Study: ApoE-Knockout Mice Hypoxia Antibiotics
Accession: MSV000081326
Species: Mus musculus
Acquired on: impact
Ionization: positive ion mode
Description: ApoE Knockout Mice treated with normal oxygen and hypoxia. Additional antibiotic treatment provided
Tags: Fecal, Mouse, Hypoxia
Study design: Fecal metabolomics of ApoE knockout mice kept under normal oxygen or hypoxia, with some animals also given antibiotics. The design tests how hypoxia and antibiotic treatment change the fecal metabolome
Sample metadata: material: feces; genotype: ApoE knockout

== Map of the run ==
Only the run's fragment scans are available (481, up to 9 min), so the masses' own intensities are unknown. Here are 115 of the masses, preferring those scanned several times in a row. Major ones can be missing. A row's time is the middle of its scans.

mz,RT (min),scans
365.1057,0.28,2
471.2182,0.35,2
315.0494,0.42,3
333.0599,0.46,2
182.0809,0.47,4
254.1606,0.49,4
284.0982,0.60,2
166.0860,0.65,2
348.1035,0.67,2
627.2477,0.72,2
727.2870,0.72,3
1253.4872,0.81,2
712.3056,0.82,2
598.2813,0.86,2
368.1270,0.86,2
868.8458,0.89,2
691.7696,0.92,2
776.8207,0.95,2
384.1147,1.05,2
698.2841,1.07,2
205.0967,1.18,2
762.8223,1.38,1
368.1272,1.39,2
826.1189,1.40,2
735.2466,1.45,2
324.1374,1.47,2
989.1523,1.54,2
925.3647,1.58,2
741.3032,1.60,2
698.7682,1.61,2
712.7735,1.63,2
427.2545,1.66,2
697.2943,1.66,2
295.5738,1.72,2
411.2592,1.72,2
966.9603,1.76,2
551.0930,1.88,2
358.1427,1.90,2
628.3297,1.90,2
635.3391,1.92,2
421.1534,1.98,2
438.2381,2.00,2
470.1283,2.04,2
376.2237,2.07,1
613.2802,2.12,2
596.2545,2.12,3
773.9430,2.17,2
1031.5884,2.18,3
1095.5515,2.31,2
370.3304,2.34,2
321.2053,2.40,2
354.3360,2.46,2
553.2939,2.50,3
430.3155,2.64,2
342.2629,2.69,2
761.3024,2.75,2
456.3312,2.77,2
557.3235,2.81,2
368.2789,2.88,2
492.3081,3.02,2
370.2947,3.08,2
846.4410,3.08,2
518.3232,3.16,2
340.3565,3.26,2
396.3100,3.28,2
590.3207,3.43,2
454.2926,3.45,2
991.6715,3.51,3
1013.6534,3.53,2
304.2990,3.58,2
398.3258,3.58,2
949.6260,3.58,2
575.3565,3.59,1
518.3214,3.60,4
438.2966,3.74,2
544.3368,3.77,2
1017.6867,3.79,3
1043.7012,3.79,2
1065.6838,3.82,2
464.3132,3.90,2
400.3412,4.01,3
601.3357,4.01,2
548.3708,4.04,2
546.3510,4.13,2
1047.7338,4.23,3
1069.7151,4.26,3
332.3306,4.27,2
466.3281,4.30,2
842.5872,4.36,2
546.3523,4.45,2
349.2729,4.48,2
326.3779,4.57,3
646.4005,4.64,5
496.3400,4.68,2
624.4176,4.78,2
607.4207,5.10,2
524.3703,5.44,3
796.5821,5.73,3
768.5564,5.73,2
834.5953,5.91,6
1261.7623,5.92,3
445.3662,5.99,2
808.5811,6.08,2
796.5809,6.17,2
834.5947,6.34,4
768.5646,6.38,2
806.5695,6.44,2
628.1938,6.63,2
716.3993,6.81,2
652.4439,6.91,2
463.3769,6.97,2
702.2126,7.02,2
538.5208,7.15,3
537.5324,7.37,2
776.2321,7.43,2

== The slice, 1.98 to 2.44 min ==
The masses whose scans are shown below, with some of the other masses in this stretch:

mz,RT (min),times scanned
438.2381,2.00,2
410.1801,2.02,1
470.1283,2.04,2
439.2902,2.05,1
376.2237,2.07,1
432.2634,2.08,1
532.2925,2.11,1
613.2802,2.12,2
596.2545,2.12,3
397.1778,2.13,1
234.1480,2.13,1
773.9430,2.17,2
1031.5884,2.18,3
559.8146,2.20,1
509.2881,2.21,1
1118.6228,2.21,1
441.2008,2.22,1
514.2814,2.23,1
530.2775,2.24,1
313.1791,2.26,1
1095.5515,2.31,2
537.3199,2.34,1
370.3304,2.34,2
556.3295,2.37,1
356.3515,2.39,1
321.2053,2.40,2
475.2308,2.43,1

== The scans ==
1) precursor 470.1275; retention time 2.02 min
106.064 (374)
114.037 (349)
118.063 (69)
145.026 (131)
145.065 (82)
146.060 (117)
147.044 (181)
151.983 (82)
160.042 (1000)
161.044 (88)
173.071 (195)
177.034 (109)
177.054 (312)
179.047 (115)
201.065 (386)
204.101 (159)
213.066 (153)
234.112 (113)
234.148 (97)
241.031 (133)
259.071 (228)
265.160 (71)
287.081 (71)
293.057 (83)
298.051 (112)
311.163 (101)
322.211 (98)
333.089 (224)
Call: Probably not a sample metabolite as such: calcium adduct ion, CaC15H27N4O9Na+.

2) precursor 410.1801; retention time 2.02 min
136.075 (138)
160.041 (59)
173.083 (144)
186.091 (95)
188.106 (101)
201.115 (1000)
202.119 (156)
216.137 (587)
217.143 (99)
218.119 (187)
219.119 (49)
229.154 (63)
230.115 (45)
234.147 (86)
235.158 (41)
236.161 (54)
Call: Tentative composition C20H28NO8+. This scan alone may not settle the call.

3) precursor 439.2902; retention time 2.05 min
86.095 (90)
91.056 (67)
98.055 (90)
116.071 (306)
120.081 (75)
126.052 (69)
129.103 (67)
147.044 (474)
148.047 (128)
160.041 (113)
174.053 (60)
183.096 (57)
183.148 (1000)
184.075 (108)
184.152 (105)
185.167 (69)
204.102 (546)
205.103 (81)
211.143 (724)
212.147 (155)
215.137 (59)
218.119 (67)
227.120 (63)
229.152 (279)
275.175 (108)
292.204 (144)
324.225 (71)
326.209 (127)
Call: Fragment formulas: 211.143 C11H19N2O2+, 204.102 C12H14NO2+, 183.148 C10H19N2O+, 147.044 C9H7O2+. Likely formula C22H38N4O5 ([M+H]+, ion C22H39N4O5+). Class: Polypeptides.
Structure candidates for C22H38N4O5 [M+H]+, most likely first: 4% CCC(C)C(N)C(=O)N1CCCC1C(=O)NC(CC(C)C)C(=O)N1CCCC1C(=O)O (in silico); 4% CC(C)CC(N)C(=O)N1CCCC1C(=O)NC(CC(C)C)C(=O)N1CCCC1C(=O)O (in silico); 3% CCC(C)C(N)C(=O)N1CCCC1C(=O)NC(C(=O)N1CCCC1C(=O)O)C(C)CC (in silico); 89% something else

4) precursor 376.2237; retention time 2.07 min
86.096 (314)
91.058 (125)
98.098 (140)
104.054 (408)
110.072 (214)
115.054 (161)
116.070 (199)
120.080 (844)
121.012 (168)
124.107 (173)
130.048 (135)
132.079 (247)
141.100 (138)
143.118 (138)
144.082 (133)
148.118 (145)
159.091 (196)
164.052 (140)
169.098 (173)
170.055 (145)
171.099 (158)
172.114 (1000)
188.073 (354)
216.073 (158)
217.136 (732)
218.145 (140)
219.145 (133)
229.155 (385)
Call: Tentative composition C20H30N3O4+. This scan alone may not settle the call.

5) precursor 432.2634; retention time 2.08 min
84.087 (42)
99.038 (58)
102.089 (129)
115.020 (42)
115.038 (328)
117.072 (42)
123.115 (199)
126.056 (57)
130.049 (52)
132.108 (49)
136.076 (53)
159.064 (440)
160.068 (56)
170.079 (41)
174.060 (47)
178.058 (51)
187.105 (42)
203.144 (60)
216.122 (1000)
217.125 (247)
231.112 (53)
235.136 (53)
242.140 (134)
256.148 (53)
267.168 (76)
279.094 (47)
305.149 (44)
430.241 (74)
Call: Small ions: 136.076 C8H10NO+, 130.049 C5H8NO3+, 115.038 C5H7O3+.

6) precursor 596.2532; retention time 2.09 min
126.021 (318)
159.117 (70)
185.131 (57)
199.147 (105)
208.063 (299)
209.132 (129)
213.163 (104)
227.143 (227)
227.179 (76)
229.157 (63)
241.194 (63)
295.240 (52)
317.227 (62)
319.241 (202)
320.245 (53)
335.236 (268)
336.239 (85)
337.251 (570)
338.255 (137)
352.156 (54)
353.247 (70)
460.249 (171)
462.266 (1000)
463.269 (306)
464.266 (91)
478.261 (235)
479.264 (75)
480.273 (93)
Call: Fragment formulas: 337.251 C24H33O+, 335.236 C24H31O+, 319.241 C24H31+, 227.143 C16H19O+, 208.063 C7H14NO4S+, 126.021 C2H8NO3S+. [M+H]+ of C26H45NO10S2; a weak lead is 3-Sulfocholyltaurine, CC(CCC(=O)NCCS(=O)(=O)O)C1CCC2C3C(O)CC4CC(OS(=O)(=O)O)CCC4(C)C3CC(O)C12C or something close to it. Class: Steroids and steroid derivatives.
Structure candidates for C26H45NO10S2 [M+H]+, most likely first: 40% 3-Sulfocholyltaurine, CC(CCC(=O)NCCS(=O)(=O)O)C1CCC2C3C(O)CC4CC(OS(=O)(=O)O)CCC4(C)C3CC(O)C12C; 13% CC(CCC(=O)NCCS(=O)(=O)O)C1CCC2C3C(OS(=O)(=O)O)CC4CC(O)CCC4(C)C3CC(O)C12C; 6% CC(CCC(=O)NCCS(=O)(=O)O)C1CCC2C3C(OS(=O)(=O)O)C(O)C4CC(O)CCC4(C)C3CCC12C; 41% something else

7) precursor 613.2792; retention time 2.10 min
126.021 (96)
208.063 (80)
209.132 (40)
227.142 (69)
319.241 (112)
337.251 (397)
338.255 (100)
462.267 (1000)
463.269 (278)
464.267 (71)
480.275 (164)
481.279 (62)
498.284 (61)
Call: Appears at about the same time as scan 6, and the two masses fit one molecule, C26H45NO10S2, as [M+H]+ there and [M+NH4]+ here. Peaks explained: 464.267 C22H42NO7S+, 227.142 C16H19O+, 208.063 C7H14NO4S+. [M+NH4]+ of C26H45NO10S2; a weak lead is 3-Sulfocholyltaurine, CC(CCC(=O)NCCS(=O)(=O)O)C1CCC2C3C(O)CC4CC(OS(=O)(=O)O)CCC4(C)C3CC(O)C12C or something close to it. Class: Steroids and steroid derivatives.
Structure candidates for C26H45NO10S2 [M+NH4]+, most likely first: 28% 3-Sulfocholyltaurine, CC(CCC(=O)NCCS(=O)(=O)O)C1CCC2C3C(O)CC4CC(OS(=O)(=O)O)CCC4(C)C3CC(O)C12C; 14% CC(CCC(=O)NCCS(=O)(=O)O)C1CCC2C3C(OS(=O)(=O)O)CC4CC(O)CCC4(C)C3CC(O)C12C; 3% CC(CCC(=O)NCCS(=O)(=O)O)C1CCC2C3C(O)CC4CC(O)CCC4(C)C3CC(OS(=O)(=O)O)C12C (in silico); 55% something else

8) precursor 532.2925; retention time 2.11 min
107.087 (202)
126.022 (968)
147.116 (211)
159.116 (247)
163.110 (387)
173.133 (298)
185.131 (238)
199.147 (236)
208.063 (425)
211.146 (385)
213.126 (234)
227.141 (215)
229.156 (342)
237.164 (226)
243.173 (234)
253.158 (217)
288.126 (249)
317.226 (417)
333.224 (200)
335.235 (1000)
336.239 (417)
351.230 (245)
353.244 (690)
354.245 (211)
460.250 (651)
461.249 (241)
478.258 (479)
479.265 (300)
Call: Assigned ions: 460.250 C26H38NO4S+, 353.244 C24H33O2+, 335.235 C24H31O+, 126.022 C2H8NO3S+. Likely formula C26H45NO8S ([M+H]+, ion C26H46NO8S+). Class: Steroids and steroid derivatives.
Structure candidates for C26H45NO8S [M+H]+, most likely first: 6% CC(CCC(=O)NCCS(=O)(=O)O)C1CCC2C3C(O)CC4C(O)C(O)CCC4(C)C3CC(O)C12C; 5% CC(CCC(=O)NCCS(=O)(=O)O)C1CCC2C3C(O)C(O)C4CC(O)CCC4(C)C3C(O)CC12C (in silico); 4% CC(CCC(=O)NCCS(=O)(=O)O)C1CCC2C3C(O)C(O)C4CC(O)C(O)CC4(C)C3CCC12C (in silico); 4% CC(CCC(=O)NCCS(=O)(=O)O)C1CCC2(O)C3C(O)CC4CC(O)CC(O)C4(C)C3CCC12C; 81% something else

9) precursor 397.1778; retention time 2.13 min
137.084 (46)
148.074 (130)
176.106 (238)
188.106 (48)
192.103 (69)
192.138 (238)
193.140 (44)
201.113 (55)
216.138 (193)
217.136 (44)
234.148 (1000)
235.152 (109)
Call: Tentative composition C19H29N2O5S+.

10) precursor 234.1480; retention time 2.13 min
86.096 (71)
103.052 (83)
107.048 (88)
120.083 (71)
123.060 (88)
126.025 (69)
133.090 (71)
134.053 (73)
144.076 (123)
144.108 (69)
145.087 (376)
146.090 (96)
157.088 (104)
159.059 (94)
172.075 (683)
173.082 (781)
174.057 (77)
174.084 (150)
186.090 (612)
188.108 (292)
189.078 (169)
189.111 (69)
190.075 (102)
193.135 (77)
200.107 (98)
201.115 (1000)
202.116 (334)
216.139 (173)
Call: Assigned ions: 216.139 C14H18NO+, 186.090 C12H12NO+, 172.075 C11H10NO+. Composition C14H20NO2+; not identified further. Class: Indoles and derivatives.

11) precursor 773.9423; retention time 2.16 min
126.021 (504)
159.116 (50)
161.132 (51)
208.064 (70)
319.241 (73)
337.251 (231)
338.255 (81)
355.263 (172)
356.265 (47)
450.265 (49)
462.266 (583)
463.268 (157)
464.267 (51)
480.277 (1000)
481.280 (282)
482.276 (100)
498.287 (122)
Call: Small ions: 161.132 C12H17+, 159.116 C12H15+.

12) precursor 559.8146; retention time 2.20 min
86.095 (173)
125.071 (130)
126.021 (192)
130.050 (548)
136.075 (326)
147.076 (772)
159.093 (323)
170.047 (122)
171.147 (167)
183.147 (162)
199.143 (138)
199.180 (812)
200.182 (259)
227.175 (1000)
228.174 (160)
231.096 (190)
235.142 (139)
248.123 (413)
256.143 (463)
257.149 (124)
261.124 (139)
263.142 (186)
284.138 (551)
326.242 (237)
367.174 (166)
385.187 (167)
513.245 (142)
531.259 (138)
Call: Small ions: 147.076 C5H11N2O3+, 130.050 C5H8NO3+.

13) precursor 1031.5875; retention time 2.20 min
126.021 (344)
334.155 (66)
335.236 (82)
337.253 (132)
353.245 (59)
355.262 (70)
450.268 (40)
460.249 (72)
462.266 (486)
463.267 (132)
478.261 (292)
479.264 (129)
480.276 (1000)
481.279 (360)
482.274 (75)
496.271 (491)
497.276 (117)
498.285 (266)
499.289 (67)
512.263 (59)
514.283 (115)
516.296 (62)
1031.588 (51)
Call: Assigned ions: 355.262 C24H35O2+, 126.021 C2H8NO3S+. Composition C52H91N2O14S2+; not identified further. Class: Steroids and steroid derivatives.

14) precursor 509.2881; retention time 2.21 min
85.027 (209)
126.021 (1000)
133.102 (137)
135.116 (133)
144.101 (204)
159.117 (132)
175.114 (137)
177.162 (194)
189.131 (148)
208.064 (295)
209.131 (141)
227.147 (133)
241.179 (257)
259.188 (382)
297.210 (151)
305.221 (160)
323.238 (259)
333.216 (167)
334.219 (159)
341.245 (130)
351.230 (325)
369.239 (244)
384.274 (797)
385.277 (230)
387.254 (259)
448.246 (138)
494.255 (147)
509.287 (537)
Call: Fragments: 384.274 C21H38NO5+, 259.188 C14H27O4+. Likely formula C23H44N2O8S ([M+H]+, ion C23H45N2O8S+).
Structure candidates for C23H44N2O8S [M+H]+, most likely first: 22% C[N+](C)(C)CC(CC(=O)[O-])OC(=O)CCCCCCCCCCCCC(=O)NCCS(=O)(=O)O (in silico); 78% something else

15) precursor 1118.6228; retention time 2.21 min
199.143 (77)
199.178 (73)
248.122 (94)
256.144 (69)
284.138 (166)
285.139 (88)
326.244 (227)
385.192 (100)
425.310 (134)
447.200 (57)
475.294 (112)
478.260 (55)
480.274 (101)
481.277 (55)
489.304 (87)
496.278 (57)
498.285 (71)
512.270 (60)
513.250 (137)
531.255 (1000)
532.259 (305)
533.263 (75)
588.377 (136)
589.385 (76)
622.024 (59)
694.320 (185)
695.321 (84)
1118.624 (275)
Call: Assigned product ions: 284.138 C16H18N3O2+, 248.122 C9H18N3O5+. Tentative composition C56H84N11O13+. Much of the strong signal is not assigned to this ion.

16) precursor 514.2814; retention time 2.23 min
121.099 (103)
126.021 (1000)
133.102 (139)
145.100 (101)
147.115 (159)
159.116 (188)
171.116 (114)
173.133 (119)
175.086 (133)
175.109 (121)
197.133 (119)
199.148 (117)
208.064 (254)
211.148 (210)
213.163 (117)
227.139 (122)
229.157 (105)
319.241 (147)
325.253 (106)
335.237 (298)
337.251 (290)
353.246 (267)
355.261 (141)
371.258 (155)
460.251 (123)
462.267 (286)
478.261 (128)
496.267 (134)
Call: Assigned ions: 353.246 C24H33O2+, 337.251 C24H33O+, 126.021 C2H8NO3S+. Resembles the [M+H-H2O]+ spectrum of taurohyocholic acid (CC(CCC(=O)NCCS(=O)(=O)O)C1CCC2C3C(O)C(O)C4CC(O)CCC4(C)C3CCC12C, m/z 498.2884); the precursor differs by +O. That gives C26H44NO7S+. Treat the relationship as a lead only.

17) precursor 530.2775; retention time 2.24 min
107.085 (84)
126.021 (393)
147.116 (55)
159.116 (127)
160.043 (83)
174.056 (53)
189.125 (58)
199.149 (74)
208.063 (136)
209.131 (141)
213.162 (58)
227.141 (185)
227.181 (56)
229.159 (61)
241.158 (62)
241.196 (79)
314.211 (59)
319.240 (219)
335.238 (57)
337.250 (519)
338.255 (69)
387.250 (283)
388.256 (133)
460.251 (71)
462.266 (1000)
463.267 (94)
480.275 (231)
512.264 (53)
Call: Fragment formulas: 387.250 C24H35O4+, 337.250 C24H33O+, 126.021 C2H8NO3S+. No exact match. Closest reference: taurohyocholic acid, CC(CCC(=O)NCCS(=O)(=O)O)C1CCC2C3C(O)C(O)C4CC(O)CCC4(C)C3CCC12C ([M+H-H2O]+ 498.2884), shifted by +31.9898 (+O2). Ion formula C26H44NO8S+. The scaffold is a hypothesis.

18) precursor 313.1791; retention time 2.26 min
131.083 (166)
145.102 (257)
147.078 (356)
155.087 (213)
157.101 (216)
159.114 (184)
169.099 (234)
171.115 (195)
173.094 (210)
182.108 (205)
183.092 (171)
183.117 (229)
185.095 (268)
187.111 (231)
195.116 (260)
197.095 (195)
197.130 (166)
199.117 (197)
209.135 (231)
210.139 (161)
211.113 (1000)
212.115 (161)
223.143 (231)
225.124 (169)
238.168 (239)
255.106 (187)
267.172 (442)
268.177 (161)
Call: Peaks explained: 267.172 C19H23O+, 195.116 C15H15+, 185.095 C13H13O+. Tentative composition C20H25O3+. Much of the strong signal is not assigned to this ion.

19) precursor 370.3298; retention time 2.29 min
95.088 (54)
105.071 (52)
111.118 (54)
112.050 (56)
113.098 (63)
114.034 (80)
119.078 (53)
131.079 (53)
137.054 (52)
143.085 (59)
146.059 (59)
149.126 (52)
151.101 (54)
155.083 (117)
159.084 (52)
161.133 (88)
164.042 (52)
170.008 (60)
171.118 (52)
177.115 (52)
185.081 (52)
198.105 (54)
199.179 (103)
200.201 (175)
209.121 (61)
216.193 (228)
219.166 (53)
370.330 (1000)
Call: Tentative composition C22H44NO3+. This scan alone may not settle the call.

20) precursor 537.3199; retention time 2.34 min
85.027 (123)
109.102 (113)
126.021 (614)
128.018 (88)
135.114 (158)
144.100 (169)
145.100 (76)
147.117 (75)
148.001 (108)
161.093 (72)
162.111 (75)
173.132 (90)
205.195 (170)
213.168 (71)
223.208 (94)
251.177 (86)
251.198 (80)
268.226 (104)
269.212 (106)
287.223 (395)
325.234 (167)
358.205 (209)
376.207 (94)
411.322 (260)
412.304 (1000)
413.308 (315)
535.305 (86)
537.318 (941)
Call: Likely formula C25H48N2O8S ([M+H]+, ion C25H49N2O8S+). Class: Fatty Acyls.
Structure candidates for C25H48N2O8S [M+H]+, most likely first: 22% C[N+](C)(C)CC(CC(=O)[O-])OC(=O)CCCCCCCCCCCCCCC(=O)NCCS(=O)(=O)O (in silico); 78% something else

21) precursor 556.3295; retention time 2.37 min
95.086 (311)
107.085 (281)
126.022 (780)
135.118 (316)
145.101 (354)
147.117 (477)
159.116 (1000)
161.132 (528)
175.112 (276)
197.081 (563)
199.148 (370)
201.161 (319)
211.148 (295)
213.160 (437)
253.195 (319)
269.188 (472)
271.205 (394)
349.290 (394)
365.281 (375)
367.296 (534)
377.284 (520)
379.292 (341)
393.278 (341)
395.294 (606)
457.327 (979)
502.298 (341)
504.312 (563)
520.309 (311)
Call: Peaks explained: 457.327 C29H45O4+, 159.116 C12H15+, 126.022 C2H8NO3S+. Tentative composition C29H50NO7S+. Class: Steroids and steroid derivatives.

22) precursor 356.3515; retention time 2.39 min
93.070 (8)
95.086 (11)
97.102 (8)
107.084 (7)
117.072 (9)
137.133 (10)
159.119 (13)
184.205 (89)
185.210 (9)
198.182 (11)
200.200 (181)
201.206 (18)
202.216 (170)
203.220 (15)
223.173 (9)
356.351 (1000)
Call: Assigned ions: 202.216 C12H28NO+, 200.200 C12H26NO+. Composition C22H46NO2+; not identified further.

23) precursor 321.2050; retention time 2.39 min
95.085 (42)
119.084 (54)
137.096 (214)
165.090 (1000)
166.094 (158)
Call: Fragments: 165.090 C10H13O2+, 137.096 C9H13O+. [M+H]+ of C19H28O4; best candidate, uncertain: 5'-Carboxy-alpha-chromanol, Cc1c(C)c2c(c(C)c1O)CCC(C)(CCCC(C)C(=O)O)O2.
Structure candidates for C19H28O4 [M+H]+, most likely first: 60% 5'-Carboxy-alpha-chromanol, Cc1c(C)c2c(c(C)c1O)CCC(C)(CCCC(C)C(=O)O)O2; 5% Cc1c(C)c2c(c(C)c1O)CCC(C)(CCC(=O)OC(C)C)O2; 35% something else

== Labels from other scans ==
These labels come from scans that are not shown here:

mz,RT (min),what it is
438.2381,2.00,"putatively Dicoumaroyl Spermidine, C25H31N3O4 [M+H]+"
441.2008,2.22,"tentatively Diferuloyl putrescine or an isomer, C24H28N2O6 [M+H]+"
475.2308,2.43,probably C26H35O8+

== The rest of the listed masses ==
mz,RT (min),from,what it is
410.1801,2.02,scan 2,tentatively C20H28NO8+
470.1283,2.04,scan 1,probably a calcium adduct ion
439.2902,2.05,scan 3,probably C22H38N4O5 [M+H]+
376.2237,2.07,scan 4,tentatively C20H30N3O4+
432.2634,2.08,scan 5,unknown
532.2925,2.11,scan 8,probably C26H45NO8S [M+H]+
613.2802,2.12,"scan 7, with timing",probably [M+NH4]+ of the molecule that gives 596.2545 (tentatively 3-Sulfocholyltaurine or an isomer)
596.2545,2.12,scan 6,"tentatively 3-Sulfocholyltaurine or an isomer, C26H45NO10S2 [M+H]+"
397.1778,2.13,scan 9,tentatively C19H29N2O5S+
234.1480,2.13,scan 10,C14H20NO2+
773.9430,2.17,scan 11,unknown
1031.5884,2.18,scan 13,C52H91N2O14S2+
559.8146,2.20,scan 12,unknown
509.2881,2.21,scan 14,probably C23H44N2O8S [M+H]+
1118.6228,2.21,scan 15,tentatively C56H84N11O13+ (the spectrum may be mixed)
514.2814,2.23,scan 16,C26H44NO7S+
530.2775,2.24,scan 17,C26H44NO8S+
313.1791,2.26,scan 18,tentatively C20H25O3+ (the spectrum may be mixed)
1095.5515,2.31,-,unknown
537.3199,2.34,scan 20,probably C25H48N2O8S [M+H]+
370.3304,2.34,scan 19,tentatively C22H44NO3+
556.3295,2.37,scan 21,tentatively C29H50NO7S+
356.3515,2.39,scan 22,C22H46NO2+
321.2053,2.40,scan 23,"tentatively 5'-Carboxy-alpha-chromanol, C19H28O4 [M+H]+"

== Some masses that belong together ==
- At 2.12 min, 2 masses probably come from one molecule, tentatively 3-Sulfocholyltaurine or an isomer (C26H45NO10S2): 596.2545 [M+H]+ and 613.2802 [M+NH4]+.